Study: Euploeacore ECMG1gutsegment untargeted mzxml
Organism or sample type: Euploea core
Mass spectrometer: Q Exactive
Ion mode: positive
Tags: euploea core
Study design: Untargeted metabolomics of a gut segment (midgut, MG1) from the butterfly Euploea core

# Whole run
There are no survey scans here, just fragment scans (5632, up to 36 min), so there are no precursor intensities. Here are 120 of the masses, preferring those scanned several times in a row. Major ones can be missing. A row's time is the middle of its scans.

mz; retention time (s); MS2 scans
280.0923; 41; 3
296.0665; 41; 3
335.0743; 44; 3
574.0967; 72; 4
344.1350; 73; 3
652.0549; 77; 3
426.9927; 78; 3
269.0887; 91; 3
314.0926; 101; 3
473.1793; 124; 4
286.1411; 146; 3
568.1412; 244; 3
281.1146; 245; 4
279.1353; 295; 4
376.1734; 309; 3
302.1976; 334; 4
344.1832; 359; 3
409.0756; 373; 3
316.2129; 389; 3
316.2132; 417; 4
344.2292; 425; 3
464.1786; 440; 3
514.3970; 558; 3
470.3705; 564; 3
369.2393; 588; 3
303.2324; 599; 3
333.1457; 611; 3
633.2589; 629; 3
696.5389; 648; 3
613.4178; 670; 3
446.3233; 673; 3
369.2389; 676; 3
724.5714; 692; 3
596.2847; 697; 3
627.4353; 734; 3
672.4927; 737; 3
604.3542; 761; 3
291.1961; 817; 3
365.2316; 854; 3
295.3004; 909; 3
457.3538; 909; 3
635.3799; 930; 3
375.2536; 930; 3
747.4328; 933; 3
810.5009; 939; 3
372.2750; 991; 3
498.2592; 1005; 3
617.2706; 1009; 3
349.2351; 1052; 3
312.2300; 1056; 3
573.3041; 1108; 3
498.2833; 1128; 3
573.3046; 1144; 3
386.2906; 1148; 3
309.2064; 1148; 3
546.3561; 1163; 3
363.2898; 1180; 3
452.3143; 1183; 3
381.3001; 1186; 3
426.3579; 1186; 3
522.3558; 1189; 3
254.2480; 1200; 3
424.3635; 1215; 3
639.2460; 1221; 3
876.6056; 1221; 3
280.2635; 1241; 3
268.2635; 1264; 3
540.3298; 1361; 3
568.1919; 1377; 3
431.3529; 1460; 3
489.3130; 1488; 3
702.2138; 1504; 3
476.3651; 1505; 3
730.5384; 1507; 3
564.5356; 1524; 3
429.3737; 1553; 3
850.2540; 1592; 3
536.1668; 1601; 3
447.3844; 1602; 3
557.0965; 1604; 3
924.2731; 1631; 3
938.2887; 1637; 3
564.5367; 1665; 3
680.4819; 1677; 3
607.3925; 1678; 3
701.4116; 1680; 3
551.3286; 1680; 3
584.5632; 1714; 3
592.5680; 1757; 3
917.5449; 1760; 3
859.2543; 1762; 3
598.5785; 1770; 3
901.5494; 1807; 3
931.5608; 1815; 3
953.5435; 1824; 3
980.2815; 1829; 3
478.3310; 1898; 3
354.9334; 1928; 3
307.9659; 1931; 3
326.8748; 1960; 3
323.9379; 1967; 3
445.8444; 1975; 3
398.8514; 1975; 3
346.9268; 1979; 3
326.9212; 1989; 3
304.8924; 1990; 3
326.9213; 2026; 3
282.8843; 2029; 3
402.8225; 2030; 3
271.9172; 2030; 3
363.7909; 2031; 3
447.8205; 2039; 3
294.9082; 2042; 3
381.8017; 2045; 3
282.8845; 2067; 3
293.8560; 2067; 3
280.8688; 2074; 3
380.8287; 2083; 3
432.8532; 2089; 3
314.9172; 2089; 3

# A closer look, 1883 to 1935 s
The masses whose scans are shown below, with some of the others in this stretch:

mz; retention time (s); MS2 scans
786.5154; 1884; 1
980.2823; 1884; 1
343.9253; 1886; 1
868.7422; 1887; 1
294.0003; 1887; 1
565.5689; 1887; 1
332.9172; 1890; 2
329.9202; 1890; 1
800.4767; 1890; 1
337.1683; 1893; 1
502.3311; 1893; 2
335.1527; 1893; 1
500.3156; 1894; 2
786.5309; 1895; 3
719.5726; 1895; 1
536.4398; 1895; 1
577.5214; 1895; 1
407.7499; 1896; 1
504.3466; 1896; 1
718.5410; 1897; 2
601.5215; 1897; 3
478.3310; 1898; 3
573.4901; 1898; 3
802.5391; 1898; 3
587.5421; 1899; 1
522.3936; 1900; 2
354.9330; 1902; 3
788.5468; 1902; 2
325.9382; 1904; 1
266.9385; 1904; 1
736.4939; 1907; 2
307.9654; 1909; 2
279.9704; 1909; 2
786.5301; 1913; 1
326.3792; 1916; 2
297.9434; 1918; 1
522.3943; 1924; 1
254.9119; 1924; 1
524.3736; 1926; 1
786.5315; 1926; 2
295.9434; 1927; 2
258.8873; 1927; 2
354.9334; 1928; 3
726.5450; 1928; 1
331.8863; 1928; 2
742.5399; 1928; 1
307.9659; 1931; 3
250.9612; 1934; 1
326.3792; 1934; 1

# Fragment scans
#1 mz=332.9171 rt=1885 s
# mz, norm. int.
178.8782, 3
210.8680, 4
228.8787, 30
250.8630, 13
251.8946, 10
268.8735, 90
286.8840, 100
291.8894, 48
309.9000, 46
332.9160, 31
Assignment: Reads as inorganic or metal-containing ion. Confidence 0.80.

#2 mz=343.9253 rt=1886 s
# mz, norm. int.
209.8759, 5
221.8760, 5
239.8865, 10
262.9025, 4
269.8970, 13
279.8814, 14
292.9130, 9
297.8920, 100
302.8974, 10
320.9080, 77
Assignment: Reads as inorganic or metal-containing ion. Confidence 0.80.

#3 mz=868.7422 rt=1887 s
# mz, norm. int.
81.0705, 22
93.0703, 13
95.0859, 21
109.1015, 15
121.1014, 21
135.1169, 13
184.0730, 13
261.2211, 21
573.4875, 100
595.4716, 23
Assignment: [M+NH4]+ of TG 52:6, C55H94O6 (rule-based lipid annotation).
Assigned peaks: 81.0705 C6H9+ | 93.0703 C7H9+ | 95.0859 C7H11+ | 109.1015 C8H13+ | 121.1014 C9H13+ | 135.1169 C10H15+ | 261.2211 C18H29O+ | 573.4875 C37H65O4+ | 595.4716 C39H63O4+

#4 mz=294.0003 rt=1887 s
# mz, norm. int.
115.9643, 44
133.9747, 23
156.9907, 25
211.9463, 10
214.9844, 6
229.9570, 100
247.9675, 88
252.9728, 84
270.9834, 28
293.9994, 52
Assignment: Reads as inorganic or metal-containing ion. Confidence 0.80.

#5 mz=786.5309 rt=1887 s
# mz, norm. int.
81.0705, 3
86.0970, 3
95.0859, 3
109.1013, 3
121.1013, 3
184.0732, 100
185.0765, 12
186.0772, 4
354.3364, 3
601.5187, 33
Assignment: Lipid: PS 36:3 (C42H76NO10P, [M+H]+). Only the total of carbons and double bonds is known.
Assigned peaks: 601.5187 C39H69O4+ (C3H8NO6P lost)

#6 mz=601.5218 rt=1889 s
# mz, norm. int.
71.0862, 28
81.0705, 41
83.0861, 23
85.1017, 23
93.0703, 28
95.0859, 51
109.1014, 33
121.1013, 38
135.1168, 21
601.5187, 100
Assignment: Likely formula C39H70O5 ([M+H-H2O]+, ion C39H69O4+). Confidence 0.90. Class: Glycerolipids.
Assigned peaks: 71.0862 C5H11+ | 81.0705 C6H9+ | 83.0861 C6H11+ | 85.1017 C6H13+ | 93.0703 C7H9+ | 95.0859 C7H11+ | 109.1014 C8H13+ | 121.1013 C9H13+ | 135.1168 C10H15+ | 601.5187 C39H69O4+ (precursor)

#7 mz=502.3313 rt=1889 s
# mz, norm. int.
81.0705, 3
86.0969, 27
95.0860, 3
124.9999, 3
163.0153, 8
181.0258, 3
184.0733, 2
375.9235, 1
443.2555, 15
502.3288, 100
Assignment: Best ion formula, uncertain: C26H49NO6P+. Confidence 0.87.
Assigned peaks: 81.0705 C6H9+ | 86.0969 C5H12N+ | 95.0860 C7H11+ | 124.9999 C2H6O4P+ | 163.0153 C5H8O4P+ | 181.0258 C5H10O5P+ | 184.0733 C5H15NO4P+ | 443.2555 C23H40O6P+ (C3H9N lost) | 502.3288 C26H49NO6P+ (precursor)

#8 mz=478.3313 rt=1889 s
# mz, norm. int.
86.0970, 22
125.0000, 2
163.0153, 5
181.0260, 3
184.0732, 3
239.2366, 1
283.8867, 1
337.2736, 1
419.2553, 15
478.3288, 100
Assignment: Probably LPC 16:0, C24H50NO7P, as [M+H-H2O]+. Confidence 0.80.
Assigned peaks: 86.0970 C5H12N+ | 125.0000 C2H6O4P+ | 163.0153 C5H8O4P+ | 181.0260 C5H10O5P+ | 184.0732 C5H15NO4P+ | 239.2366 C16H31O+ | 337.2736 C21H37O3+ | 419.2553 C21H40O6P+ (C3H9N lost) | 478.3288 C24H49NO6P+ (precursor)

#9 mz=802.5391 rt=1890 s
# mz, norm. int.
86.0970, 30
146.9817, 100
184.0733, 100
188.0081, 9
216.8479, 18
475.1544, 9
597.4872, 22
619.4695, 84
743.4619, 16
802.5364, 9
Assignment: The ion is C44H78NNaO8P+. Confidence 0.92. Class: Glycerophospholipids.
Assigned peaks: 86.0970 C5H12N+ | 146.9817 C2H5NaO4P+ | 188.0081 C4H8NNaO4P+ | 743.4619 C41H69NaO8P+ (C3H9N lost) | 802.5364 C44H78NNaO8P+ (precursor)

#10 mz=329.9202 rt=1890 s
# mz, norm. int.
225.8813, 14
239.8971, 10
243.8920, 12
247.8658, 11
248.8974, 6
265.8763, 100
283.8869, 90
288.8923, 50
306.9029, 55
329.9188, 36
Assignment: Reads as inorganic or metal-containing ion. Confidence 0.80.

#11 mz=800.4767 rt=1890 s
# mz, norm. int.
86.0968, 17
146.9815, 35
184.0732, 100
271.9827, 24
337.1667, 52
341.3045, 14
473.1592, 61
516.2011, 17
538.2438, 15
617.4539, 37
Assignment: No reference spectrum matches. Formula: undetermined. Small ions: 86.0968 C5H12N+.

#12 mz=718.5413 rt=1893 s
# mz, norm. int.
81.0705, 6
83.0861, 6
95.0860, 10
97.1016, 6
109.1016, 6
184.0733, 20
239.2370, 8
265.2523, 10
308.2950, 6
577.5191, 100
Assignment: The ion is C39H77NO8P+. Confidence 1.00. Class: Glycerophospholipids.
Assigned peaks: 81.0705 C6H9+ | 83.0861 C6H11+ | 95.0860 C7H11+ | 97.1016 C7H13+ | 109.1016 C8H13+ | 184.0733 C5H15NO4P+ | 239.2370 C16H31O+ | 265.2523 C18H33O+ | 308.2950 C20H38NO+ | 577.5191 C37H69O4+ (C2H8NO4P lost)

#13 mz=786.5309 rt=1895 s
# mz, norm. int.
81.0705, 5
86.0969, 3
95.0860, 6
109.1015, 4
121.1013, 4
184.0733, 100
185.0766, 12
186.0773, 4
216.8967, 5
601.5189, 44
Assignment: phosphatidylserine; PS 36:3; C42H76NO10P; [M+H]+. Only the total of carbons and double bonds is known.
Assigned peaks: 81.0705 C6H9+ | 95.0860 C7H11+ | 601.5189 C39H69O4+ (C3H8NO6P lost)

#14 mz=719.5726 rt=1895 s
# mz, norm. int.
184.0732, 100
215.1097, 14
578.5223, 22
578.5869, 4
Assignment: Likely formula C39H79N2O7P ([M+H]+, ion C39H80N2O7P+). Confidence 0.87.
Assigned peaks: 184.0732 C5H15NO4P+ | 578.5869 C38H76NO2+ (CH4NO5P lost)

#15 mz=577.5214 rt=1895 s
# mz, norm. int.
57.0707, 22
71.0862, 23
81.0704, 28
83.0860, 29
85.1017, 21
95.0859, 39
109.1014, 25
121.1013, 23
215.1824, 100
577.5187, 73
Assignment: Best ion formula, uncertain: C37H69O4+. Confidence 0.83.
Assigned peaks: 57.0707 C4H9+ | 71.0862 C5H11+ | 81.0704 C6H9+ | 83.0860 C6H11+ | 85.1017 C6H13+ | 95.0859 C7H11+ | 109.1014 C8H13+ | 121.1013 C9H13+ | 577.5187 C37H69O4+ (precursor)

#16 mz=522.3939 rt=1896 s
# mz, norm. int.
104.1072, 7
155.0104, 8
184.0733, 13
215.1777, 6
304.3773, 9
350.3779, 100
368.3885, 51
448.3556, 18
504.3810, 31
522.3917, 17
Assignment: A weak lead: LPE O-22:1, C27H56NO6P, [M+H]+. Confidence 0.87.
Assigned peaks: 104.1072 C5H14NO+ | 155.0104 C3H8O5P+ | 184.0733 C5H15NO4P+ | 350.3779 C24H48N+ (C3H9O6P lost) | 368.3885 C24H50NO+ (C3H7O5P lost) | 448.3556 C24H51NO4P+ (C3H6O2 lost) | 504.3810 C27H55NO5P+ (H2O lost) | 522.3917 C27H57NO6P+ (precursor)

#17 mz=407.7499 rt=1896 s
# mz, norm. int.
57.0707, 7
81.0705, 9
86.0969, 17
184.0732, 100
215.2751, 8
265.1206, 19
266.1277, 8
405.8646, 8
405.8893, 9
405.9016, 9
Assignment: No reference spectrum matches. Formula: undetermined. Small ions: 86.0969 C5H12N+, 81.0705 C6H9+, 57.0707 C4H9+.

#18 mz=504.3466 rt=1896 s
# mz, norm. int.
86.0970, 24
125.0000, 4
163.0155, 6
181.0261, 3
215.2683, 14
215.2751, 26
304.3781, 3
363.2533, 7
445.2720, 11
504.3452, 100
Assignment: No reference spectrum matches. Formula: undetermined. Mass differences fit C3H9N to 445.2720. Small ions: 86.0970 C5H12N+.

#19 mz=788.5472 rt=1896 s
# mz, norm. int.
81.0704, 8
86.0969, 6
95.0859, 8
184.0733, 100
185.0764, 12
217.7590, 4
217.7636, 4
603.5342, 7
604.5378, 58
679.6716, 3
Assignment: Best ion formula, uncertain: C42H79NO10P+. Confidence 0.83. Class: Glycerophospholipids.
Assigned peaks: 81.0704 C6H9+ | 86.0969 C5H12N+ | 95.0859 C7H11+ | 184.0733 C5H15NO4P+ | 603.5342 C39H71O4+ (C3H8NO6P lost)

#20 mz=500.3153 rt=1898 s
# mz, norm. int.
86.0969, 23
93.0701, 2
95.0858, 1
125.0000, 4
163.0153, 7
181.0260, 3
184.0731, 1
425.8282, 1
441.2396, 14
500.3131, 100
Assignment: A weak lead: LPC 18:3, C26H48NO7P, [M+H-H2O]+. Confidence 0.65.
Assigned peaks: 86.0969 C5H12N+ | 93.0701 C7H9+ | 95.0858 C7H11+ | 125.0000 C2H6O4P+ | 163.0153 C5H8O4P+ | 181.0260 C5H10O5P+ | 184.0731 C5H15NO4P+ | 441.2396 C23H38O6P+ (C3H9N lost) | 500.3131 C26H47NO6P+ (precursor)

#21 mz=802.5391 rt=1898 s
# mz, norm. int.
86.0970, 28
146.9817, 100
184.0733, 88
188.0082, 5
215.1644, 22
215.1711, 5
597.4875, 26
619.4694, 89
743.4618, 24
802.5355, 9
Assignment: Likely formula C44H78NO8P ([M+Na]+, ion C44H78NNaO8P+). Confidence 0.92. Class: Glycerophospholipids.
Assigned peaks: 86.0970 C5H12N+ | 146.9817 C2H5NaO4P+ | 188.0082 C4H8NNaO4P+ | 215.1644 C12H23O3+ | 743.4618 C41H69NaO8P+ (C3H9N lost) | 802.5355 C44H78NNaO8P+ (precursor)

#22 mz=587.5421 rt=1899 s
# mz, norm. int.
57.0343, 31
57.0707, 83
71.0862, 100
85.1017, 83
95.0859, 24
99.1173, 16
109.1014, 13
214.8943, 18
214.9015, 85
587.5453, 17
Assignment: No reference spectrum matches. Formula: undetermined. Small ions: 109.1014 C8H13+, 99.1173 C7H15+, 95.0859 C7H11+, 85.1017 C6H13+, 71.0862 C5H11+, 57.0707 C4H9+, 57.0343 C3H5O+.

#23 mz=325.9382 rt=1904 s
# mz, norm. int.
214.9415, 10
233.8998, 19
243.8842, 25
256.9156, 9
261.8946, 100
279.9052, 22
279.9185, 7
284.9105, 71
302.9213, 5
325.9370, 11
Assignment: Reads as inorganic or metal-containing ion. Confidence 0.80.

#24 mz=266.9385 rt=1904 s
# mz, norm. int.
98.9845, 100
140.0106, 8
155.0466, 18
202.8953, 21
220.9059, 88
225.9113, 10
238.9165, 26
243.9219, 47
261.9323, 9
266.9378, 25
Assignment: Reads as inorganic or metal-containing ion. Confidence 0.80.

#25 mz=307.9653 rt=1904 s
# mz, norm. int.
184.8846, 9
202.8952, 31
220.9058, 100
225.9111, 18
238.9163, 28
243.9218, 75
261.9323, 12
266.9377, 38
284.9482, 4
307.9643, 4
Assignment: Reads as inorganic or metal-containing ion. Confidence 0.80.

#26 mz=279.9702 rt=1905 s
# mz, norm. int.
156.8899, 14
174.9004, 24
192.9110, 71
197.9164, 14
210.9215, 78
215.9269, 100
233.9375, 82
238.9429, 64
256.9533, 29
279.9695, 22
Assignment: Reads as inorganic or metal-containing ion. Confidence 0.80.

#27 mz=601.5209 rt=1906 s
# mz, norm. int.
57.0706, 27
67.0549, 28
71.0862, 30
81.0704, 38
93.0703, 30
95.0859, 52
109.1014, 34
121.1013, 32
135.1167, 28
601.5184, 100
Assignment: Likely formula C39H70O5 ([M+H-H2O]+, ion C39H69O4+). Confidence 0.89. Class: Glycerolipids.
Assigned peaks: 57.0706 C4H9+ | 67.0549 C5H7+ | 71.0862 C5H11+ | 81.0704 C6H9+ | 93.0703 C7H9+ | 95.0859 C7H11+ | 109.1014 C8H13+ | 121.1013 C9H13+ | 135.1167 C10H15+ | 601.5184 C39H69O4+ (precursor)

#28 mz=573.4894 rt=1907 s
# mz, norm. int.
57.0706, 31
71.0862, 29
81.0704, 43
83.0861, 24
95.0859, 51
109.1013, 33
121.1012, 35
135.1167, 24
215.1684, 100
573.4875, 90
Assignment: Best ion formula, uncertain: C37H65O4+. Confidence 0.83.
Assigned peaks: 57.0706 C4H9+ | 71.0862 C5H11+ | 81.0704 C6H9+ | 83.0861 C6H11+ | 95.0859 C7H11+ | 109.1013 C8H13+ | 121.1012 C9H13+ | 135.1167 C10H15+ | 573.4875 C37H65O4+ (precursor)

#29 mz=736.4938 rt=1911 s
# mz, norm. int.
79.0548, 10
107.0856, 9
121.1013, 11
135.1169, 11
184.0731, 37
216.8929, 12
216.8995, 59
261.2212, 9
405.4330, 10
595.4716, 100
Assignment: The ion is C41H71NO8P+.

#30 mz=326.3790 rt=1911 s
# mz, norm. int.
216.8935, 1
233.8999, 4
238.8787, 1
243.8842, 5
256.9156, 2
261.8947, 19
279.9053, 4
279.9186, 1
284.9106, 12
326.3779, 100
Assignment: Best ion formula, uncertain: C22H48N+. The call may need more than this one scan.

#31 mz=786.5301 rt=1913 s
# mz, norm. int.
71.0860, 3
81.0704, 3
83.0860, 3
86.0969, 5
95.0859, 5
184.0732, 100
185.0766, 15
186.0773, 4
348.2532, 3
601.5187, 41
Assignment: Lipid: PS 36:3 (C42H76NO10P, [M+H]+). Sum composition; the individual chains are not resolved.
Assigned peaks: 95.0859 C7H11+ | 601.5187 C39H69O4+ (C3H8NO6P lost)

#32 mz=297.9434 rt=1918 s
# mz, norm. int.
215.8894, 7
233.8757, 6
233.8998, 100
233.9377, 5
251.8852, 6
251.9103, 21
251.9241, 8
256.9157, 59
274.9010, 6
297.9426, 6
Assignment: Reads as inorganic or metal-containing ion. Confidence 0.65.

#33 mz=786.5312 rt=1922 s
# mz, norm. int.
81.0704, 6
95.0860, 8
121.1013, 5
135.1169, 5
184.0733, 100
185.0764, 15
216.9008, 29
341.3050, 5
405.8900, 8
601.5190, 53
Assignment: phosphatidylserine; PS 36:3; C42H76NO10P; [M+H]+. Only the total of carbons and double bonds is known.
Assigned peaks: 81.0704 C6H9+ | 95.0860 C7H11+ | 121.1013 C9H13+ | 135.1169 C10H15+ | 341.3050 C21H41O3+ | 601.5190 C39H69O4+ (C3H8NO6P lost)

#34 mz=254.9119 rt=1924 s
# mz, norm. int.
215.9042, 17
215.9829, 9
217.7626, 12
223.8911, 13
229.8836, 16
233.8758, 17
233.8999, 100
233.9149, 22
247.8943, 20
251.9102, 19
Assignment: Reads as inorganic or metal-containing ion. Confidence 0.65.

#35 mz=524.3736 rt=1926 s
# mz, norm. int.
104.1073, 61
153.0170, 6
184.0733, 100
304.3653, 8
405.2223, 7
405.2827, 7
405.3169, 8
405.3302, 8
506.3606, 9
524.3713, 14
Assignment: Lipid: LPC 18:0 (C26H54NO7P, [M+H]+). The spectrum gives chain length, not branching or attachment site.
Assigned peaks: 104.1073 C5H14NO+ | 184.0733 C5H15NO4P+ | 506.3606 C26H53NO6P+ (H2O lost) | 524.3713 C26H55NO7P+ (precursor)

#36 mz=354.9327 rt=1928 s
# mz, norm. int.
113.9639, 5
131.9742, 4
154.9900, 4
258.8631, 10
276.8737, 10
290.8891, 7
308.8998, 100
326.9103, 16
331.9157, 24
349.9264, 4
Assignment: Reads as inorganic or metal-containing ion. Confidence 0.80.

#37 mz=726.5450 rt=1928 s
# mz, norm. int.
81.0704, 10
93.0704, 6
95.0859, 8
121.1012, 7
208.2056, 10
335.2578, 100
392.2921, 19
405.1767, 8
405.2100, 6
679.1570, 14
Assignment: The ion is C41H77NO7P+. Confidence 0.94. Class: Glycerophospholipids.
Assigned peaks: 81.0704 C6H9+ | 93.0704 C7H9+ | 95.0859 C7H11+ | 121.1012 C9H13+ | 208.2056 C14H26N+ | 335.2578 C21H35O3+ | 392.2921 C20H43NO4P+

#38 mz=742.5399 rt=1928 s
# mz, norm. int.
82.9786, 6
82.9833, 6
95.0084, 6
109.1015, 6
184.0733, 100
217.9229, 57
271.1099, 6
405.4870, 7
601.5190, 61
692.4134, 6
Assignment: The ion is C41H77NO8P+. Confidence 1.00. Class: Glycerophospholipids.
Assigned peaks: 109.1015 C8H13+ | 184.0733 C5H15NO4P+ | 271.1099 C13H20O4P+ | 601.5190 C39H69O4+ (C2H8NO4P lost)

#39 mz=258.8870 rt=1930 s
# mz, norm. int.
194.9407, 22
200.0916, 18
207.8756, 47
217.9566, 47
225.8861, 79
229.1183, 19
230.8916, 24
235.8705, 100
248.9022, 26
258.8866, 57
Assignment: Reads as inorganic or metal-containing ion. Confidence 0.80.

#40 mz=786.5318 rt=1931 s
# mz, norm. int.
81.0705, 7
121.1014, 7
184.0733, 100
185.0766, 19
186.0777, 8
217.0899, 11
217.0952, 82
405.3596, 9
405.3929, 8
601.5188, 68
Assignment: Lipid: PS 36:3 (C42H76NO10P, [M+H]+).
Assigned peaks: 81.0705 C6H9+ | 121.1014 C9H13+ | 217.0899 C16H11N+• | 405.3596 C23H49O5+ | 601.5188 C39H69O4+ (C3H8NO6P lost)

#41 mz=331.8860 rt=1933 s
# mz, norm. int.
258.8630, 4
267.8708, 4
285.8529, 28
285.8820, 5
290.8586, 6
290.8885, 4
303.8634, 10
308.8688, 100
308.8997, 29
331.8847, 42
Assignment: Reads as inorganic or metal-containing ion. Confidence 0.80.

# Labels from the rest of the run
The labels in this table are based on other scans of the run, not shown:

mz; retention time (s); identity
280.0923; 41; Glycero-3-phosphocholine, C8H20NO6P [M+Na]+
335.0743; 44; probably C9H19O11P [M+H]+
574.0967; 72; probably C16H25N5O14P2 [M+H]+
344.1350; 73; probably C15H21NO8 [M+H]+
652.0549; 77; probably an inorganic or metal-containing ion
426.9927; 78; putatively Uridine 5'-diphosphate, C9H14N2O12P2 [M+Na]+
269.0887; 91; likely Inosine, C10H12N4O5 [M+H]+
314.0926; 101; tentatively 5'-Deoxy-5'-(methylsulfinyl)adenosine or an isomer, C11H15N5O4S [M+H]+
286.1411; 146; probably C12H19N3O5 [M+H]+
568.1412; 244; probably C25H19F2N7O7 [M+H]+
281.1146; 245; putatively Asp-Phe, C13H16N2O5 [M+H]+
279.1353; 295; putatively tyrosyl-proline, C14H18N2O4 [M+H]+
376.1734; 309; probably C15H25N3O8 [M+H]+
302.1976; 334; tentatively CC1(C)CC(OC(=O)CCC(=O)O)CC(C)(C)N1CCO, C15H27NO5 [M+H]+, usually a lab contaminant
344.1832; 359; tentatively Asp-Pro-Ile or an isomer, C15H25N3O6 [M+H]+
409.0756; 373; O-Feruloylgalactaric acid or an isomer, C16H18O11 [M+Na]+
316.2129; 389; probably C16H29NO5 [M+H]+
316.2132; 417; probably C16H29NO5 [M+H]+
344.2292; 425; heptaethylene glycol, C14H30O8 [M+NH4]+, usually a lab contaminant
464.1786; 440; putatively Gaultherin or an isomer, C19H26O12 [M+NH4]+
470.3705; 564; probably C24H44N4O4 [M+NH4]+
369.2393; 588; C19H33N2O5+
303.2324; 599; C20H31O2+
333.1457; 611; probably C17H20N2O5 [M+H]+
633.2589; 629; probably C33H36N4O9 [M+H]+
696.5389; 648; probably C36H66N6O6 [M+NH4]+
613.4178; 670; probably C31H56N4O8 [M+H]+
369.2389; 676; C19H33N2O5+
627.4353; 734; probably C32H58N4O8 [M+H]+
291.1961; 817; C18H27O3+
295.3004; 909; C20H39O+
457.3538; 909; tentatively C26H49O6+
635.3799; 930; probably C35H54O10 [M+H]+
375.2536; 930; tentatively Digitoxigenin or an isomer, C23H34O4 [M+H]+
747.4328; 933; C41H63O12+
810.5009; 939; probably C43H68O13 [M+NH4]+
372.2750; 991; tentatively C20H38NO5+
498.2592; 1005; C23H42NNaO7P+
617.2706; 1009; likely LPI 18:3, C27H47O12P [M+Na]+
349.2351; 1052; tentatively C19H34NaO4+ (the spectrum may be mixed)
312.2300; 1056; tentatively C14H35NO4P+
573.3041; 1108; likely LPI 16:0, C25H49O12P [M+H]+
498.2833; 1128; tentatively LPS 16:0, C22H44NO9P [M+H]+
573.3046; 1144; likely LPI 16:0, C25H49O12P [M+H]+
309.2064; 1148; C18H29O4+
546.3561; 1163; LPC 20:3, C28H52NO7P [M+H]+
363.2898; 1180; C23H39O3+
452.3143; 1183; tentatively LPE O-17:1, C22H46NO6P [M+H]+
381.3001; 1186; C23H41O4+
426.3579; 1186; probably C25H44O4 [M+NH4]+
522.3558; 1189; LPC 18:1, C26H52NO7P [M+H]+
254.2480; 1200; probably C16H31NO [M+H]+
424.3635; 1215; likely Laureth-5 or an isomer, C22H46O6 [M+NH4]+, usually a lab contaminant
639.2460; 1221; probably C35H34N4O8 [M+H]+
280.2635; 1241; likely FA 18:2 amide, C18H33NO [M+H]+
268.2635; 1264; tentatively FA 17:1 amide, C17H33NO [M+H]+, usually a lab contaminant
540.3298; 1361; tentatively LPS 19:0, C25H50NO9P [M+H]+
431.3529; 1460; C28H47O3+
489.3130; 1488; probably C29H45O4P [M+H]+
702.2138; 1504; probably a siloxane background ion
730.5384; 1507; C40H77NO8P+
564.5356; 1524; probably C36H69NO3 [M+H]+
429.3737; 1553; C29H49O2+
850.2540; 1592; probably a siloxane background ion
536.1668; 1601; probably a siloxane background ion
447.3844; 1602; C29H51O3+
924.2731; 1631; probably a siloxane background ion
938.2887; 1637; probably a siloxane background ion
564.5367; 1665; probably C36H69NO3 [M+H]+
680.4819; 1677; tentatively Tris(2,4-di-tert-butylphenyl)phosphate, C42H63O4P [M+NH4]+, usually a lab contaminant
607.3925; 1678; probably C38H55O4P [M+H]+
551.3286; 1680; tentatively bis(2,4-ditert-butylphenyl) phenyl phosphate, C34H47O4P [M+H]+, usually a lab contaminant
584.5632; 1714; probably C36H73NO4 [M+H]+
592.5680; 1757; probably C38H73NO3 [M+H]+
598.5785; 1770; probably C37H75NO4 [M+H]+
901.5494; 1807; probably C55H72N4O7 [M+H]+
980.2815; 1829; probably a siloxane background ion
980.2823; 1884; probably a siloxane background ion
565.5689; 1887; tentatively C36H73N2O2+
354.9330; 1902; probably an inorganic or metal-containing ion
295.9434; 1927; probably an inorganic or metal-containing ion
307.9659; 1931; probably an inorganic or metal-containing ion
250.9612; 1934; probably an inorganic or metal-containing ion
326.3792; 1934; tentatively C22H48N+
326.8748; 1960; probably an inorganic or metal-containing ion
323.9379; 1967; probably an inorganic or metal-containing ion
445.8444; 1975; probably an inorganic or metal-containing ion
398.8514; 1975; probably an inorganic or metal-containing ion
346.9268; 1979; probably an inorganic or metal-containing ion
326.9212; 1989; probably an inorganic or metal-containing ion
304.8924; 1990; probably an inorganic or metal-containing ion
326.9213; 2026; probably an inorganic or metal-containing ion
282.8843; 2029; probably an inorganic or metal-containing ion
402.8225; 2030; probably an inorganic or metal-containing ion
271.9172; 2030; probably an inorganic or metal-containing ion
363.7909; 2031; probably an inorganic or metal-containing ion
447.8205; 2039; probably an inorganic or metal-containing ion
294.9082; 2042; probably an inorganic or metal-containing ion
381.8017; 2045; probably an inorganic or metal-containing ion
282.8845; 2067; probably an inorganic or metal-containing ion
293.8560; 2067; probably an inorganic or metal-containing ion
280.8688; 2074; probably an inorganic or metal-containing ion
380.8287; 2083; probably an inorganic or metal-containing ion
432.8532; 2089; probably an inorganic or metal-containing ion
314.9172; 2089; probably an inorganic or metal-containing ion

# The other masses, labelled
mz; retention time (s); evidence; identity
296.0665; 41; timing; probably [M+K]+ of the molecule that gives 280.0923 (Glycero-3-phosphocholine)
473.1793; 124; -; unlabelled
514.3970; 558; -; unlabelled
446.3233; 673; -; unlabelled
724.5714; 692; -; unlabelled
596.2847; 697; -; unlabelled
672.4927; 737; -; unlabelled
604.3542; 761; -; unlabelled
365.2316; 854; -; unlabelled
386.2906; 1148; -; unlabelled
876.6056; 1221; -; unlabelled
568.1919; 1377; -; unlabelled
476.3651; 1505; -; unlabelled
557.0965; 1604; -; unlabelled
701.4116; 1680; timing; probably [M+K]+ of the molecule that gives 680.4819 (tentatively Tris(2,4-di-tert-butylphenyl)phosphate), usually a lab contaminant
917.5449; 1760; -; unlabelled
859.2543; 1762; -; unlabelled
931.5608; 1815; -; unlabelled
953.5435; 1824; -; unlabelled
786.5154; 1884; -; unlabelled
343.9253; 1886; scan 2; probably an inorganic or metal-containing ion
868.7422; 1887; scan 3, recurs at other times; TG 52:6, C55H94O6 [M+NH4]+ (perhaps background, or a peak's tail)
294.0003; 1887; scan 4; probably an inorganic or metal-containing ion
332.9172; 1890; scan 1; probably an inorganic or metal-containing ion
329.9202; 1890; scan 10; probably an inorganic or metal-containing ion
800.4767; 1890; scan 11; unlabelled
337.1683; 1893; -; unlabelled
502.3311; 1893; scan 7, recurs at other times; tentatively C26H49NO6P+ (perhaps background, or a peak's tail)
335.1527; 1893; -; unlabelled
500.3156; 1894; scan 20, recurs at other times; tentatively LPC 18:3, C26H48NO7P [M+H-H2O]+ (perhaps background, or a peak's tail)
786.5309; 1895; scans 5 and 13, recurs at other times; PS 36:3, C42H76NO10P [M+H]+ (perhaps background, or a peak's tail)
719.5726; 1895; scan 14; probably C39H79N2O7P [M+H]+
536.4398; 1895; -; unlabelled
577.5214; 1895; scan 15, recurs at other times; tentatively C37H69O4+ (perhaps background, or a peak's tail)
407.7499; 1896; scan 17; unlabelled
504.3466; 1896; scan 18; unlabelled
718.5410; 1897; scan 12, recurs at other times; C39H77NO8P+ (perhaps background, or a peak's tail)
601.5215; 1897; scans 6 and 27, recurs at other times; probably C39H70O5 [M+H-H2O]+ (perhaps background, or a peak's tail)
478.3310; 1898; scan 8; likely LPC 16:0, C24H50NO7P [M+H-H2O]+
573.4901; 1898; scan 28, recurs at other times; tentatively C37H65O4+ (perhaps background, or a peak's tail)
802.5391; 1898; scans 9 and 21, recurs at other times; probably C44H78NO8P [M+Na]+ (perhaps background, or a peak's tail)
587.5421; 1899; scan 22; unlabelled
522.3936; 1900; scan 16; tentatively LPE O-22:1, C27H56NO6P [M+H]+
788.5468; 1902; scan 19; tentatively C42H79NO10P+
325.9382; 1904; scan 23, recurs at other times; probably an inorganic or metal-containing ion (perhaps background, or a peak's tail)
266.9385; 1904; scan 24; probably an inorganic or metal-containing ion
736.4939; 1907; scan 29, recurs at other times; probably C41H71NO8P+ (perhaps background, or a peak's tail)
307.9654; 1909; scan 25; probably an inorganic or metal-containing ion
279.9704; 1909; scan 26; probably an inorganic or metal-containing ion
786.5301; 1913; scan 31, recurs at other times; PS 36:3, C42H76NO10P [M+H]+ (perhaps background, or a peak's tail)
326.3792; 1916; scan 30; tentatively C22H48N+
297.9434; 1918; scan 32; probably an inorganic or metal-containing ion
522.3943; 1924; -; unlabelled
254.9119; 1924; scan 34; probably an inorganic or metal-containing ion
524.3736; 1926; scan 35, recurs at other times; LPC 18:0, C26H54NO7P [M+H]+ (perhaps background, or a peak's tail)
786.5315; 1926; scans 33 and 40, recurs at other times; PS 36:3, C42H76NO10P [M+H]+ (perhaps background, or a peak's tail)
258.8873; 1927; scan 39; probably an inorganic or metal-containing ion
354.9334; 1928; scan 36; probably an inorganic or metal-containing ion
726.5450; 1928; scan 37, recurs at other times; C41H77NO7P+ (perhaps background, or a peak's tail)
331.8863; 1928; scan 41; probably an inorganic or metal-containing ion
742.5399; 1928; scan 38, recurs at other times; C41H77NO8P+ (perhaps background, or a peak's tail)

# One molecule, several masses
- At 41 s, 2 masses probably come from one molecule, Glycero-3-phosphocholine (C8H20NO6P): 280.0923 [M+Na]+ and 296.0665 [M+K]+.
- At 1677 s, 2 masses probably come from one molecule, tentatively Tris(2,4-di-tert-butylphenyl)phosphate (C42H63O4P), usually a lab contaminant: 680.4819 [M+NH4]+ and 701.4116 [M+K]+.